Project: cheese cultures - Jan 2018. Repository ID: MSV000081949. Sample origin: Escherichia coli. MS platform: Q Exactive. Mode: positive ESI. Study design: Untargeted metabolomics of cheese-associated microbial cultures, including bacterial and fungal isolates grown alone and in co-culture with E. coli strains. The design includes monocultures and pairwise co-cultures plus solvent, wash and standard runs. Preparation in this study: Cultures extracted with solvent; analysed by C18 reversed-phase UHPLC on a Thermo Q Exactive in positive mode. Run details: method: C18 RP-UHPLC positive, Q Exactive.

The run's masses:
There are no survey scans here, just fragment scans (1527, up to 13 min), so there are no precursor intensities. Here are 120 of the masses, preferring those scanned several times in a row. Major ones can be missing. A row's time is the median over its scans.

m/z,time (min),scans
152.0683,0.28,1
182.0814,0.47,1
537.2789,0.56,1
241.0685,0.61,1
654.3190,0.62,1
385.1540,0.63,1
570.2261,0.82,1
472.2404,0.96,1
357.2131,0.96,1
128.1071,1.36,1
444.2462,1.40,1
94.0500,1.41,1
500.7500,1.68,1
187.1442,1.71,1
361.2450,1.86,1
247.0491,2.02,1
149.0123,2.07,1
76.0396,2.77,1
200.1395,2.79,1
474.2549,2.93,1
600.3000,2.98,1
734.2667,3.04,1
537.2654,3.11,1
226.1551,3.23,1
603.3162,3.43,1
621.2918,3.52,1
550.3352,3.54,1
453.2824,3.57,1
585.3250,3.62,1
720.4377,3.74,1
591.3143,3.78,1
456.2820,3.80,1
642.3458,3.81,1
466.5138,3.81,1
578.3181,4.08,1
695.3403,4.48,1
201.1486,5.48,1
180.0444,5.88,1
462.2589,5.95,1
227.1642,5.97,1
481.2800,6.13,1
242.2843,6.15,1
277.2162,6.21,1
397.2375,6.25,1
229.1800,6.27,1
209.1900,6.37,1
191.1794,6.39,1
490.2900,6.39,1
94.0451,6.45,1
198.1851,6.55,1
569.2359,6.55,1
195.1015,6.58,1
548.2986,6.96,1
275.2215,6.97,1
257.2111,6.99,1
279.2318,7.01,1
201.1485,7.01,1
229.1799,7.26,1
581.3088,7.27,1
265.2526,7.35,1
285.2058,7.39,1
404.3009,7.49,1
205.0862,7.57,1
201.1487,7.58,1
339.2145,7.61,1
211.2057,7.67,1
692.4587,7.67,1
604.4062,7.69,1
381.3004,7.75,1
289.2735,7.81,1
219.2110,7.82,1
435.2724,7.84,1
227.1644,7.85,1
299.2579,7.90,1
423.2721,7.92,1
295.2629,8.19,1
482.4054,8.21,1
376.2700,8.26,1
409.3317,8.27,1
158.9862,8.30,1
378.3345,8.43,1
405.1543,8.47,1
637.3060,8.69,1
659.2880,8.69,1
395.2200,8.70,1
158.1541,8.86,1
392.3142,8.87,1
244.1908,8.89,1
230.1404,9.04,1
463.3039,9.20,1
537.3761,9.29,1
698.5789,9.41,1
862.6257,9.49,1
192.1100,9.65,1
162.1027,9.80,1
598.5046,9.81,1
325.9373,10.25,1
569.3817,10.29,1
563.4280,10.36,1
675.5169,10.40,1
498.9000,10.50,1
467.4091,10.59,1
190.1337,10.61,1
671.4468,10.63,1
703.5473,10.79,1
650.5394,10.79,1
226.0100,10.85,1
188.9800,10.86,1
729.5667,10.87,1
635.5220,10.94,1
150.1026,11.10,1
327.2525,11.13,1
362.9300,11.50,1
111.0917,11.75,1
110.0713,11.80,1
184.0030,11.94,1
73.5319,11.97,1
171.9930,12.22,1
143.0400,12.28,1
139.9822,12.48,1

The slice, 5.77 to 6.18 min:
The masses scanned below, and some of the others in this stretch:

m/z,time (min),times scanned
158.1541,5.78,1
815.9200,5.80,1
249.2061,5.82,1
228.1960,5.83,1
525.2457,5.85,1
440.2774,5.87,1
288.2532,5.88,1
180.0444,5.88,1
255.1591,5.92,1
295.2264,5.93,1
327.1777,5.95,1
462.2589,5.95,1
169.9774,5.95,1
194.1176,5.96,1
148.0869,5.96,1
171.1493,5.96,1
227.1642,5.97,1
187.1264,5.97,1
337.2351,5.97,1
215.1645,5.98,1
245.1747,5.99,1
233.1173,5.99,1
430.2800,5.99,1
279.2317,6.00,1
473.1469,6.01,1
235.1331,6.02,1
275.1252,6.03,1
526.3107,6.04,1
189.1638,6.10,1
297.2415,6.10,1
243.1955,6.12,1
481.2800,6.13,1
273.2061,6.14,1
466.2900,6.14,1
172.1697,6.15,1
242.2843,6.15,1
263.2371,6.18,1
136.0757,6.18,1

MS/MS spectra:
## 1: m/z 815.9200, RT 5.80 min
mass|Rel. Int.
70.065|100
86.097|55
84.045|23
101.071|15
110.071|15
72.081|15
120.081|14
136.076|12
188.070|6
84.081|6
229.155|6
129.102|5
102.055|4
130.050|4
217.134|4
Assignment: By mass alone: 136.076 C8H10NO+, 129.102 C6H13N2O+, 120.081 C8H10N+, 110.071 C5H8N3+, 101.071 C4H9N2O+, 86.097 C5H12N+, 84.081 C5H10N+, 84.045 C4H6NO+, 72.081 C4H10N+, 70.065 C4H8N+. Possible markers: 110.071 (histidine immonium), 86.097 (leucine or isoleucine immonium), 84.045 (glutamate or glutamine fragment).

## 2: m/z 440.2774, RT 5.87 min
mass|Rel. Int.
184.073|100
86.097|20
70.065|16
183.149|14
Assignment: Ion C20H43NO7P+, likely [M+H]+ of C20H42NO7P; structure open. Estimated probability 0.80. Likely class: Glycerophospholipids.
Peak assignments: 184.073 C5H15NO4P+; 86.097 C5H12N+; 70.065 C4H8N+

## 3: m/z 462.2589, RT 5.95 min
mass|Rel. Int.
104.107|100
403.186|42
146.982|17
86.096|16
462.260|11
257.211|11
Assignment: Elutes with scan 2, and together they fit one molecule, C20H42NO7P, as [M+H]+ there and [M+Na]+ here. Likely the lipid LPC 12:0 (C20H42NO7P, [M+Na]+). Estimated probability 0.74.
Peak assignments: 462.260 precursor; 403.186 C17H33NaO7P+; 257.211 C15H29O3+; 146.982 C2H5NaO4P+; 104.107 C5H14NO+; 86.096 C5H12N+

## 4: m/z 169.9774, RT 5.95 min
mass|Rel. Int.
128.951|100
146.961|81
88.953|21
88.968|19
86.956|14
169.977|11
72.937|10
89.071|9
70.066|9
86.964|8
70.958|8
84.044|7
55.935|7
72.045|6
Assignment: Reads as inorganic or metal-containing ion. Estimated probability 0.80.

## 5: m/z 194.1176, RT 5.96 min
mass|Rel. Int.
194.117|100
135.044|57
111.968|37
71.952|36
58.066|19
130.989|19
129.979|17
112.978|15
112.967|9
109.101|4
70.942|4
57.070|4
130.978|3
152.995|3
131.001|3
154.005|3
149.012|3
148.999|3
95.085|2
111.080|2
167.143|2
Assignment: Ion C11H16NO2+, likely [M]+ of C11H16NO2; structure open.

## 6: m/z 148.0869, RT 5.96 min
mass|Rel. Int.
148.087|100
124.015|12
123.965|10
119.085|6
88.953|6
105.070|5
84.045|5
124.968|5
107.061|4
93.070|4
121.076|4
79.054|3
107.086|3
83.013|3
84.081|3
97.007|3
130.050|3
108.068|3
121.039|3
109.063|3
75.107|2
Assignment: Tentative composition C8H10N3+. This scan alone may not settle the call.

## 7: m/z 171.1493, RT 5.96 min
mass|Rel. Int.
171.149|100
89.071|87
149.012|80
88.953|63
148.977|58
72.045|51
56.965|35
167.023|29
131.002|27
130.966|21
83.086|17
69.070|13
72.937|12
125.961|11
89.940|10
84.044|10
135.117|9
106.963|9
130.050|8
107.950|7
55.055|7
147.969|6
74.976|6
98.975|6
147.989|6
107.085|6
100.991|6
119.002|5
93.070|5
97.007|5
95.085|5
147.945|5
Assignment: Composition C9H19N2O+; not identified further. Much of the strong signal is not assigned to this ion.

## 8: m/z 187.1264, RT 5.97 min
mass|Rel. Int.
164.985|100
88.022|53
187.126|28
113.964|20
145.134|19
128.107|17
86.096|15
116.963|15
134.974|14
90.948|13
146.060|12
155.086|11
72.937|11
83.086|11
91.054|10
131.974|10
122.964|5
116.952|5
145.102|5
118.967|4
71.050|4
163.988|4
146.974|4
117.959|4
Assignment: Tentative composition C9H19N2S+. This scan alone may not settle the call. Much of the strong signal is not assigned to this ion.

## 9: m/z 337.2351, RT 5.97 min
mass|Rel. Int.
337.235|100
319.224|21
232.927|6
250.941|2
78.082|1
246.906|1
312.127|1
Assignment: Composition C18H34NaO4+; not identified further. This scan alone may not settle the call. Estimated probability 0.91.
Peak assignments: 337.235 precursor; 319.224 C18H32NaO3+

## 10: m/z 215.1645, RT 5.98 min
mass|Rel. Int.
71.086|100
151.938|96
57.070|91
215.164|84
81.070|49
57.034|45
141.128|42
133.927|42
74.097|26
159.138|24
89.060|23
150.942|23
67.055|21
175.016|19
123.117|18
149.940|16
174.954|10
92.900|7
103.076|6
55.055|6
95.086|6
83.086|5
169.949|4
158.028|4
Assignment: A weak lead: MG 9:0, C12H24O4, [M+H-H2O]+. Estimated probability 0.59.
Peak assignments: 215.164 precursor; 159.138 C9H19O2+; 141.128 C9H17O+; 123.117 C9H15+; 103.076 C5H11O2+; 95.086 C7H11+; 83.086 C6H11+; 81.070 C6H9+; 71.086 C5H11+; 67.055 C5H7+; 57.070 C4H9+; 57.034 C3H5O+; 55.055 C4H7+

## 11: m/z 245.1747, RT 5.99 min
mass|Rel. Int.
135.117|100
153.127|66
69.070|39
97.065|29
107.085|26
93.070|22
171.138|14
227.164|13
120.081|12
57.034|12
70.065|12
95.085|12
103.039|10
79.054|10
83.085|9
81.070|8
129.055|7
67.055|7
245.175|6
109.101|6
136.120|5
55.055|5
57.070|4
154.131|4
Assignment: C13H25O4+ fits the precursor's mass; [M+H]+ of C13H24O4. Structure not assigned.
Peak assignments: 245.175 precursor; 227.164 C13H23O3+; 171.138 C10H19O2+; 153.127 C10H17O+; 135.117 C10H15+; 129.055 C6H9O3+; 109.101 C8H13+; 107.085 C8H11+; 103.039 C4H7O3+; 97.065 C6H9O+; 95.085 C7H11+; 93.070 C7H9+; 83.085 C6H11+; 81.070 C6H9+; 79.054 C6H7+; 69.070 C5H9+; 67.055 C5H7+; 57.070 C4H9+; 57.034 C3H5O+; 55.055 C4H7+

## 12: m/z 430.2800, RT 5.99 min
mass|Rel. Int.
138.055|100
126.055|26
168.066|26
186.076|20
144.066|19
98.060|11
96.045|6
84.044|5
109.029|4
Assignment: Composition C22H40NO7+; not identified further. Estimated probability 0.99. Likely class: Organooxygen compounds.
Peak assignments: 186.076 C8H12NO4+; 168.066 C8H10NO3+; 144.066 C6H10NO3+; 138.055 C7H8NO2+; 126.055 C6H8NO2+; 109.029 C6H5O2+; 98.060 C5H8NO+; 96.045 C5H6NO+; 84.044 C4H6NO+
Structure candidates for C22H41NO8 [M+H-H2O]+, most likely first: 0.09 CCCCCCCCCCCC(O)CC(=O)OC1C(O)C(CO)OC(O)C1NC(C)=O; 0.91 something else

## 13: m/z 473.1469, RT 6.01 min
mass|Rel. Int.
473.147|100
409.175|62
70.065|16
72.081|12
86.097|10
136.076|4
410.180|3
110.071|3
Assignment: By mass alone: 136.076 C8H10NO+, 86.097 C5H12N+, 72.081 C4H10N+, 70.065 C4H8N+. Possible markers: 86.097 (leucine or isoleucine immonium), 70.065 (proline immonium).

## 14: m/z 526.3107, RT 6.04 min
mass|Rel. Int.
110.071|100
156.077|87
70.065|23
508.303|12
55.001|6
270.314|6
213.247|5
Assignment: By mass alone: 156.077 C6H10N3O2+, 110.071 C5H8N3+, 70.065 C4H8N+. Possible markers: 110.071 (histidine immonium), 70.065 (proline immonium). Candidate ion formulas, none certain: C26H44N3O8+ 0.18.

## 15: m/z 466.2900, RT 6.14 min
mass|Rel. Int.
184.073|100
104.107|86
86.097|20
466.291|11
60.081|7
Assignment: Ion C22H45NO7P+, likely [M+H]+ of C22H44NO7P; structure open. Estimated probability 0.92. Likely class: Glycerophospholipids.
Peak assignments: 466.291 precursor; 184.073 C5H15NO4P+; 104.107 C5H14NO+; 86.097 C5H12N+; 60.081 C3H10N+

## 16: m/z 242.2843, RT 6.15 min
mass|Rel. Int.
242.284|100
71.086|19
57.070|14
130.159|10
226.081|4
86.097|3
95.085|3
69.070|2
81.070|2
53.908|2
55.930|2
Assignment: Composition C16H36N+; not identified further. Estimated probability 1.00. Likely class: Organonitrogen compounds.
Peak assignments: 242.284 precursor; 130.159 C8H20N+; 86.097 C5H12N+; 71.086 C5H11+; 69.070 C5H9+; 57.070 C4H9+

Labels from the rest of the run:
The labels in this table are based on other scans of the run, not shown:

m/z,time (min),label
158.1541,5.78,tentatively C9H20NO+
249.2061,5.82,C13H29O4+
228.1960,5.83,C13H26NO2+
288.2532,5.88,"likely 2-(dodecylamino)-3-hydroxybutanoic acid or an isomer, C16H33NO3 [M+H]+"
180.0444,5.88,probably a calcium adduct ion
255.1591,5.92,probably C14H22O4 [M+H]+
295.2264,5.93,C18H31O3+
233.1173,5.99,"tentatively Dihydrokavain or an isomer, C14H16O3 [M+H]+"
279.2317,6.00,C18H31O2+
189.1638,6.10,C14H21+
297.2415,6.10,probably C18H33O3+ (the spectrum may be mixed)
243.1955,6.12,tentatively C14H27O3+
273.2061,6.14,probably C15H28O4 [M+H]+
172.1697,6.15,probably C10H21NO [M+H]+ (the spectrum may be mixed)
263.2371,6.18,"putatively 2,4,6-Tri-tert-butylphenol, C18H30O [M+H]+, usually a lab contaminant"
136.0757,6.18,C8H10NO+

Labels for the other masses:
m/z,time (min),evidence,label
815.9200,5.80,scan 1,unknown
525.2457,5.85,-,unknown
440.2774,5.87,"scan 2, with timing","probably [M+H]+ of the molecule that gives 462.2589 (likely LPC 12:0), often an added standard"
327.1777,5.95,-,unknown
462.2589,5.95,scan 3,"likely LPC 12:0, C20H42NO7P [M+Na]+, often an added standard"
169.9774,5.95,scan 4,probably an inorganic or metal-containing ion
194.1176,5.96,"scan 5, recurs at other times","probably C11H16NO2 [M]+ (perhaps background, or a peak's tail)"
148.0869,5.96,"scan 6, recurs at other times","tentatively C8H10N3+ (perhaps background, or a peak's tail)"
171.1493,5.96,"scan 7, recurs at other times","probably C9H19N2O+ (the spectrum may be mixed) (perhaps background, or a peak's tail)"
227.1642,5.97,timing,probably [M+H-H2O]+ of the molecule that gives 245.1747 (C13H24O4)
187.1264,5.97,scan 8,tentatively C9H19N2S+ (the spectrum may be mixed)
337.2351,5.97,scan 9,probably C18H34NaO4+
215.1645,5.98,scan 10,"tentatively MG 9:0, C12H24O4 [M+H-H2O]+"
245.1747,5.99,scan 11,probably C13H24O4 [M+H]+
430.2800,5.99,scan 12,C22H40NO7+
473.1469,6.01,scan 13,unknown
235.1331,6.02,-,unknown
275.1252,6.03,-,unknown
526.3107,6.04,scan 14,unknown
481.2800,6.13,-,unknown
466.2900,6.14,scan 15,probably C22H44NO7P [M+H]+
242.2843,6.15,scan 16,C16H36N+

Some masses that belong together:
- At 5.95 min, 2 masses probably come from one molecule, likely LPC 12:0 (C20H42NO7P), often an added standard: 462.2589 [M+Na]+ and 440.2774 [M+H]+.
- At 5.99 min, 2 masses probably come from one molecule, C13H24O4: 245.1747 [M+H]+ and 227.1642 [M+H-H2O]+.